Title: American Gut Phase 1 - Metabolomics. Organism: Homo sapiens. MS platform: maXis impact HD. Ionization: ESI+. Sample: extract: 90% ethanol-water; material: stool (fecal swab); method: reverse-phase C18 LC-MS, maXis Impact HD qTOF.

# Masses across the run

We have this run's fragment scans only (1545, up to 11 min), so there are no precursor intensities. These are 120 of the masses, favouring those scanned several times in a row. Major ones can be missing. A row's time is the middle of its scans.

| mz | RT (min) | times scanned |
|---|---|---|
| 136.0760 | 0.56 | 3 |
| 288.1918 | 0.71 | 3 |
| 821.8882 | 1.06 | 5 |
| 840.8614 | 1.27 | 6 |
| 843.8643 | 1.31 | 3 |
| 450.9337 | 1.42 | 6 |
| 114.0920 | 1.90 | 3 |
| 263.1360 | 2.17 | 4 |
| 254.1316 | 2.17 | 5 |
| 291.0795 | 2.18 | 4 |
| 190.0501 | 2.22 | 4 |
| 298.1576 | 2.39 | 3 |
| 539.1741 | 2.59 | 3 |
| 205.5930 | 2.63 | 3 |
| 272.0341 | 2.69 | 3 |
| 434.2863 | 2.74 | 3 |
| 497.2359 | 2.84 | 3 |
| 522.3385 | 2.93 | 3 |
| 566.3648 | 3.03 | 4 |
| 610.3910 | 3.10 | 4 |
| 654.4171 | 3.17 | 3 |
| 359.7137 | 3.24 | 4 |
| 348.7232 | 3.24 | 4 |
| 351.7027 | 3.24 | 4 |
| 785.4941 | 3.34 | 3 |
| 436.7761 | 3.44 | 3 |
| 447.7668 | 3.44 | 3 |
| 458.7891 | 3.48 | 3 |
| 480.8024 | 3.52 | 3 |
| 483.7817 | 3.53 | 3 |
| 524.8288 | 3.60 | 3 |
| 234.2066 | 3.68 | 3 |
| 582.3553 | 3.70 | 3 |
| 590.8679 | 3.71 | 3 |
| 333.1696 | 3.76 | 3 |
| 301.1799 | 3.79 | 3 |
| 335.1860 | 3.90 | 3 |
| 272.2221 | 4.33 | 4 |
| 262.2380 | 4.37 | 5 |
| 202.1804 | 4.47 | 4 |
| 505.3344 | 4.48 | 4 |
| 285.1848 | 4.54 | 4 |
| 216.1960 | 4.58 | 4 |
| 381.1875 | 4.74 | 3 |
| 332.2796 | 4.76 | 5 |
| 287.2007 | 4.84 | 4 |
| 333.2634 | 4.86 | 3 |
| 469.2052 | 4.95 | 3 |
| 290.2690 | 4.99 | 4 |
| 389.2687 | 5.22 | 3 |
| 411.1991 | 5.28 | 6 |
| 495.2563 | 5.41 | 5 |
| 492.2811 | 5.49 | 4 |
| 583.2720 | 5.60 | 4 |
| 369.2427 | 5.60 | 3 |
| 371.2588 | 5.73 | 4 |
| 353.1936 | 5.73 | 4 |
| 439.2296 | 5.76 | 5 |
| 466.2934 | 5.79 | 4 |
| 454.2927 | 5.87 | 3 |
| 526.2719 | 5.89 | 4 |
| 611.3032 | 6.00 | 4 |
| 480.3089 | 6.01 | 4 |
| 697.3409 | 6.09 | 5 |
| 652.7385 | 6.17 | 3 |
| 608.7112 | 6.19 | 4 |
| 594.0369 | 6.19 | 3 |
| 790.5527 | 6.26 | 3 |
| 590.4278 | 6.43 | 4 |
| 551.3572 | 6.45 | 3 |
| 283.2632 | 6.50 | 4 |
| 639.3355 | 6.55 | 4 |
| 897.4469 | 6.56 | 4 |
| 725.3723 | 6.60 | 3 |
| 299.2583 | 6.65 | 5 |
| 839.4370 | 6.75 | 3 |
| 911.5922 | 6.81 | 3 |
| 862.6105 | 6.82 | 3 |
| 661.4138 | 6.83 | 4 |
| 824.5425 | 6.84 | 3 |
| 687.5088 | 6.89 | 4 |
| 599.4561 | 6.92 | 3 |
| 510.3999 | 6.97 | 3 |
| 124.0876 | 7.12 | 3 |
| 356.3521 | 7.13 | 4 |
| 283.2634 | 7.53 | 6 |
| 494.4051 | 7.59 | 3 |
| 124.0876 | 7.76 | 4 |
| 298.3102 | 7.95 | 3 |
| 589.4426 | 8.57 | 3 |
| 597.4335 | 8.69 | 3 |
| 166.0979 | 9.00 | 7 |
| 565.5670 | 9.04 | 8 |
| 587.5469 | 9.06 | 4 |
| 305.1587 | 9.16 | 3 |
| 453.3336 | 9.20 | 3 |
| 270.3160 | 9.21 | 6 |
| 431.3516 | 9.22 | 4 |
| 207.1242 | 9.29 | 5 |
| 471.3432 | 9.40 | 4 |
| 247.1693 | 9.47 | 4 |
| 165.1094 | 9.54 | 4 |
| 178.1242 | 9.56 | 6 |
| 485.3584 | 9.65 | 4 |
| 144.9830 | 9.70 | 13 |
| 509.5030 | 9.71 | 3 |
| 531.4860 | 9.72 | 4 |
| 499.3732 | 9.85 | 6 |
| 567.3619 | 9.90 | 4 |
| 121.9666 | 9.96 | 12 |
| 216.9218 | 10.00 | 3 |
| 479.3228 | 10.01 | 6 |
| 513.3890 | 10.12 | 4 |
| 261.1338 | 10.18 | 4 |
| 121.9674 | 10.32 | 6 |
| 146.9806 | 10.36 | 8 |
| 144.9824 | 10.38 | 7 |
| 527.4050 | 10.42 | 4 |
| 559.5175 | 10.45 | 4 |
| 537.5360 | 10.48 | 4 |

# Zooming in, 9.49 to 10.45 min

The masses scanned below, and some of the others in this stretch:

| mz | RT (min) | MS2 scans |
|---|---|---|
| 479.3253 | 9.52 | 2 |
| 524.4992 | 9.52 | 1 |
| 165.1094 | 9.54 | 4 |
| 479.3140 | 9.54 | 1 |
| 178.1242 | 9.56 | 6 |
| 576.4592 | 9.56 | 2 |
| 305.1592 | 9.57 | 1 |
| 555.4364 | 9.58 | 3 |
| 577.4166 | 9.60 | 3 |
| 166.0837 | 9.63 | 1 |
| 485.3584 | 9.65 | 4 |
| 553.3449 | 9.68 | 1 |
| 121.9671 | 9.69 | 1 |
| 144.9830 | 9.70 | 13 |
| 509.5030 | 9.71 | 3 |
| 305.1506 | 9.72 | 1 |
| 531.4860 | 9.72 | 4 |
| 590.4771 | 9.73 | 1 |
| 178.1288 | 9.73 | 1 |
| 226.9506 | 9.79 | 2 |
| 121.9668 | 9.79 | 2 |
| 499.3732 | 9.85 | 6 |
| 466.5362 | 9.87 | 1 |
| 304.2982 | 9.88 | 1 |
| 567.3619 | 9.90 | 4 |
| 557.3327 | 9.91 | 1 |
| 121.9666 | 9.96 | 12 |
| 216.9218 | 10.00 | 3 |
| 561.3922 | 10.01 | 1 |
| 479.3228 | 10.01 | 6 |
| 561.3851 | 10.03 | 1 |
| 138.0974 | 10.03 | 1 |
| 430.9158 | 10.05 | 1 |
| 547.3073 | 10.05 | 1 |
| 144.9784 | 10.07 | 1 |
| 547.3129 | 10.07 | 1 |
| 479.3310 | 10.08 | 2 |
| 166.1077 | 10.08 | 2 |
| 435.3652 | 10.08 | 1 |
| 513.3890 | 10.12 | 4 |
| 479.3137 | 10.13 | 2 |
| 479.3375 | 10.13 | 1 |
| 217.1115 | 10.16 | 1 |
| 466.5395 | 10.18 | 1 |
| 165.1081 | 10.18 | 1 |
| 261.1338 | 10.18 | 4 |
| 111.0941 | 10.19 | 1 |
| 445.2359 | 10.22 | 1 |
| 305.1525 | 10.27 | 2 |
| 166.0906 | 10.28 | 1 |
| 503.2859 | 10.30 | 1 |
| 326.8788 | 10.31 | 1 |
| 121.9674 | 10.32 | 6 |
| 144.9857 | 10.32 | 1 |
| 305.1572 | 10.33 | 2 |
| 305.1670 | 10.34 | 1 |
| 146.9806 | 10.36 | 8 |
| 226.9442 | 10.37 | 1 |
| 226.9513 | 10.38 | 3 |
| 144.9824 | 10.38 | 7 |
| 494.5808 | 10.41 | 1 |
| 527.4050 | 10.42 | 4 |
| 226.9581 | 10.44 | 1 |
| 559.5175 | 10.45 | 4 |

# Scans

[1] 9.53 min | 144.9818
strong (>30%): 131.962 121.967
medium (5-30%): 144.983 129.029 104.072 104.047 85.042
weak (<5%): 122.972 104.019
Likely inorganic or metal-containing ion. (p = 0.80)

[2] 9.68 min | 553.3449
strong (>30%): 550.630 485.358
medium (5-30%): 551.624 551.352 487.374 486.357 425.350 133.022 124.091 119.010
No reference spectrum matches. No confident formula.

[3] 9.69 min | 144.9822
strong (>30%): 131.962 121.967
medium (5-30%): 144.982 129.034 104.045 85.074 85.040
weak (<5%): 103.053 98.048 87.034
Likely inorganic or metal-containing ion. (p = 0.80)

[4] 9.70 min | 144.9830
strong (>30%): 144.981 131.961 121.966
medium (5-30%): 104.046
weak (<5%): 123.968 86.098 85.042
Best ion formula, uncertain: C5H2N2NaS+. A better scan would help confirm this. Some main peaks are unassigned, so the spectrum may be mixed.

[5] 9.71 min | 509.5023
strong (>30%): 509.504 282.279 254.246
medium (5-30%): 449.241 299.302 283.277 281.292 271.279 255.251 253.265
Best ion formula, uncertain: C32H65N2O2+. A better scan would help confirm this. (p = 0.77).
Ranked candidates for C32H64N2O2 [M+H]+: N-[2-(tetradecanoylamino)ethyl]hexadecanamide, CCCCCCCCCCCCCCCC(=O)NCCNC(=O)CCCCCCCCCCCCC 11%; N-[4-(tetradecanoylamino)butyl]tetradecanamide, CCCCCCCCCCCCCC(=O)NCCCCNC(=O)CCCCCCCCCCCCC 3%; something else 86%

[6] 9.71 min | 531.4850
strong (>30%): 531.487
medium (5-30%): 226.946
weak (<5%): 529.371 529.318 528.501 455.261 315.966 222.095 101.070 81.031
Best ion formula, uncertain: C32H64N2NaO2+. This ion alone may not settle the call.

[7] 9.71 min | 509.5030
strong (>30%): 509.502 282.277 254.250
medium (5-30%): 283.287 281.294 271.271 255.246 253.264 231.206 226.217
Best ion formula, uncertain: C32H65N2O2+. A better scan would help confirm this. (p = 0.77).
Ranked candidates for C32H64N2O2 [M+H]+: N-[2-(tetradecanoylamino)ethyl]hexadecanamide, CCCCCCCCCCCCCCCC(=O)NCCNC(=O)CCCCCCCCCCCCC 11%; N-[4-(tetradecanoylamino)butyl]tetradecanamide, CCCCCCCCCCCCCC(=O)NCCCCNC(=O)CCCCCCCCCCCCC 3%; something else 86%

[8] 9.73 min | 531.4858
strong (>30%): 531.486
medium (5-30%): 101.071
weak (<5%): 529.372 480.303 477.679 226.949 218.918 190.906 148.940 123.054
Best ion formula, uncertain: C32H64N2NaO2+. This ion alone may not settle the call.

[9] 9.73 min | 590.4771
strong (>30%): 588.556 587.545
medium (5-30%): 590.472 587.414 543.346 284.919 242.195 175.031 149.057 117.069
Best ion formula, uncertain: C34H65NNaO5+. This ion alone may not settle the call. Some main peaks are unassigned, so the spectrum may be mixed.

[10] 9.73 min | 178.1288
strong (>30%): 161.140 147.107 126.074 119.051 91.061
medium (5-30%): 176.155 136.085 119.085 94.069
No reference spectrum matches. No confident formula.

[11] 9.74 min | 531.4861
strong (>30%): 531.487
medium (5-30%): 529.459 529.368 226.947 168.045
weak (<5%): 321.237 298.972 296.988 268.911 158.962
Best ion formula, uncertain: C32H64N2NaO2+. This ion alone may not settle the call.

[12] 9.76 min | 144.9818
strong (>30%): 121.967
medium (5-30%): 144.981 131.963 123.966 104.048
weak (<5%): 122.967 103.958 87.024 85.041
Likely inorganic or metal-containing ion. (p = 0.80)

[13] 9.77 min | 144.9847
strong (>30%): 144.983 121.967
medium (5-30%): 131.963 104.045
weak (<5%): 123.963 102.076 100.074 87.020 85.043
Likely inorganic or metal-containing ion. A better scan would help confirm this. (p = 0.66)

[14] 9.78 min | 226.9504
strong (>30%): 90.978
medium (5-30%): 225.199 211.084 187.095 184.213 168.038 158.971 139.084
Likely salt cluster ion. A better scan would help confirm this. (p = 0.95)

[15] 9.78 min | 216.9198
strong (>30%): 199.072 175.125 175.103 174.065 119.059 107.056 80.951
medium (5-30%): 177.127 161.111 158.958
Likely inorganic or metal-containing ion. A better scan would help confirm this. (p = 0.75)

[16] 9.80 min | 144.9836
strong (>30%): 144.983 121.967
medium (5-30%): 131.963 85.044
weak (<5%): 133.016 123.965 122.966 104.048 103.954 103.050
Best ion formula, uncertain: C5H2N2NaS+. A better scan would help confirm this. Some main peaks are unassigned, so the spectrum may be mixed.

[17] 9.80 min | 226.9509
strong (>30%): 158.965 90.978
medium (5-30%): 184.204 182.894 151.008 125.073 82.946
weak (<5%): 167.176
Likely salt cluster ion. (p = 0.97)

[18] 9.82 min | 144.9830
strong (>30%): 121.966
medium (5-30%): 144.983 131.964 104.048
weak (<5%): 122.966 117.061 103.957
Likely inorganic or metal-containing ion. (p = 0.80)

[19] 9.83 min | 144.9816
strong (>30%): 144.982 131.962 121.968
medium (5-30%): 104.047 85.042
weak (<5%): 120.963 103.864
Best ion formula, uncertain: C2H7ClO3P+. A better scan would help confirm this. Some main peaks are unassigned, so the spectrum may be mixed.

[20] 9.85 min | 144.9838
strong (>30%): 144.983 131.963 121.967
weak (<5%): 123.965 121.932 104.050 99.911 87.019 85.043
Best ion formula, uncertain: C5H2N2NaS+. A better scan would help confirm this. Some main peaks are unassigned, so the spectrum may be mixed.

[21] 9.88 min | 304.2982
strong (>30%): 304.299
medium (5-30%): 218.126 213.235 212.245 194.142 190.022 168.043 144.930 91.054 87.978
Best ion formula, uncertain: C21H38N+. A better scan would help confirm this.

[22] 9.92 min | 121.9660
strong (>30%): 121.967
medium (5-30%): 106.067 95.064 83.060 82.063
Likely inorganic or metal-containing ion. A better scan would help confirm this. (p = 0.58)

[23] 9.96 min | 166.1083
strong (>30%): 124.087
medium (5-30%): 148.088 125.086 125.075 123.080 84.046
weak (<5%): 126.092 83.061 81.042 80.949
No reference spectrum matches. No confident formula.

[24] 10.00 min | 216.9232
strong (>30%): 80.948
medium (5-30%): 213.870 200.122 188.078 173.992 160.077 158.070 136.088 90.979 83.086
Likely salt cluster ion: C2O2ClF3Na3+. A better scan would help confirm this. (p = 0.95)

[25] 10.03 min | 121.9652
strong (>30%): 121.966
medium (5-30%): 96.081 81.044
Likely inorganic or metal-containing ion. A better scan would help confirm this. (p = 0.56)

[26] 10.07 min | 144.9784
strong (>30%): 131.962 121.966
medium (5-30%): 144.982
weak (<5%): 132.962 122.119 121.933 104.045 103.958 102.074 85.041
Likely inorganic or metal-containing ion. (p = 0.80)

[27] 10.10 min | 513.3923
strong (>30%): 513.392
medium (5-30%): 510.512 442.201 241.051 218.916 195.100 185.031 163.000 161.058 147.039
Best ion formula, uncertain: C33H53O4+. A better scan would help confirm this.

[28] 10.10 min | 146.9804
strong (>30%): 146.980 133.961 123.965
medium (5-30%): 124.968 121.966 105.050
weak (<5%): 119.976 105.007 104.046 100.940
Likely inorganic or metal-containing ion. (p = 0.80)

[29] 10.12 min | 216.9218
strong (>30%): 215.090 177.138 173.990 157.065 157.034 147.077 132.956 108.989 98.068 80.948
Likely salt cluster ion: C2O2ClF3Na3+. A better scan would help confirm this. (p = 0.94)

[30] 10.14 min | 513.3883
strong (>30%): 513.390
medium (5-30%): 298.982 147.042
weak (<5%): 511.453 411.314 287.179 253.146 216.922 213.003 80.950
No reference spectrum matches. No confident formula.

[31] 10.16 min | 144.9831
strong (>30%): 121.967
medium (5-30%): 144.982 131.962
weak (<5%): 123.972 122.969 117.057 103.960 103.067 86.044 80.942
Likely inorganic or metal-containing ion. (p = 0.80)

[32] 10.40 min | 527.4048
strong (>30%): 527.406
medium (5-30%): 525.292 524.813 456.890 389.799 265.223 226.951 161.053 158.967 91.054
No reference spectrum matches. No confident formula. Fragments with one fitting formula: 91.054 C7H7+.

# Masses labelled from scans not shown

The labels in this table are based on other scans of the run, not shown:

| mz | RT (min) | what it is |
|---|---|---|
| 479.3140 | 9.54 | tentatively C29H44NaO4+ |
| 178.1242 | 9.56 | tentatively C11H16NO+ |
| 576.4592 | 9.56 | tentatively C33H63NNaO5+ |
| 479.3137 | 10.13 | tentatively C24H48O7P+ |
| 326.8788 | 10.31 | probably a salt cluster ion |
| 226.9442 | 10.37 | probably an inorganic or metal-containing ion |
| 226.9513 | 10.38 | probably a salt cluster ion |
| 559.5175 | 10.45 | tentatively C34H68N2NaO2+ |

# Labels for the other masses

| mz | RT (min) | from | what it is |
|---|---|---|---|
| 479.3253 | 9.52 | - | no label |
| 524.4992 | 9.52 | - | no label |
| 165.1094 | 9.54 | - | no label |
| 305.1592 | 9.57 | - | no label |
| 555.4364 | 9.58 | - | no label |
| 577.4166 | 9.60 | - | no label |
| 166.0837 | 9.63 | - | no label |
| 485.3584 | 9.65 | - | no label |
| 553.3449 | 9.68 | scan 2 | no label |
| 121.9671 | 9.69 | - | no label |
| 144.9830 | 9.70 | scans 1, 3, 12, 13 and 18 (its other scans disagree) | probably an inorganic or metal-containing ion |
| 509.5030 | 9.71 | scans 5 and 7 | tentatively C32H65N2O2+ |
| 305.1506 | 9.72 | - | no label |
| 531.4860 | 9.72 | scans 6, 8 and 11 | tentatively C32H64N2NaO2+ |
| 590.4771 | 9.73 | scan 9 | tentatively C34H65NNaO5+ (the spectrum may be mixed) |
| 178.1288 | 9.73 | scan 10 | no label |
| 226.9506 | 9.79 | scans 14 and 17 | probably a salt cluster ion |
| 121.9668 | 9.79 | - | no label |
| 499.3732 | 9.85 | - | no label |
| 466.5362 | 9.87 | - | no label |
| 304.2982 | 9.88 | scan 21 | tentatively C21H38N+ |
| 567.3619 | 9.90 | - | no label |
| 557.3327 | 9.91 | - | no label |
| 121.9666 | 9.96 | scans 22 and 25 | probably an inorganic or metal-containing ion |
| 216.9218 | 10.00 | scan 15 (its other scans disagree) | probably an inorganic or metal-containing ion |
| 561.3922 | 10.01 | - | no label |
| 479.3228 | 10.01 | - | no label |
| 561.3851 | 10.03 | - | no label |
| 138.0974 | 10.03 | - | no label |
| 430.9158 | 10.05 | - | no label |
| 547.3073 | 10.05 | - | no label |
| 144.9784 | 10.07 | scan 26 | probably an inorganic or metal-containing ion |
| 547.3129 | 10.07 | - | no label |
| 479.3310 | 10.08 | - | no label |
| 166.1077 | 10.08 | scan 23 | no label |
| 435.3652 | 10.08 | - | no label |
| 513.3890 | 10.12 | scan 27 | tentatively C33H53O4+ |
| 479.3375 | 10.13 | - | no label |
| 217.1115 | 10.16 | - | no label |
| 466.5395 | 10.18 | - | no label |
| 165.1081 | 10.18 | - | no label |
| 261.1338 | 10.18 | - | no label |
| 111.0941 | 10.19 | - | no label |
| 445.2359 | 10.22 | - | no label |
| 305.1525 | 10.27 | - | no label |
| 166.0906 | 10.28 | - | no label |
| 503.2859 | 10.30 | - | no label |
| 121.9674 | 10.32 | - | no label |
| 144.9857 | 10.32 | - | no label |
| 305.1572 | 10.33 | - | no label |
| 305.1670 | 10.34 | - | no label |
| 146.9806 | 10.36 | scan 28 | probably an inorganic or metal-containing ion |
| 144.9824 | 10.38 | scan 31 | probably an inorganic or metal-containing ion |
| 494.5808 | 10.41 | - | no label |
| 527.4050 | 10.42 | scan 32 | no label |
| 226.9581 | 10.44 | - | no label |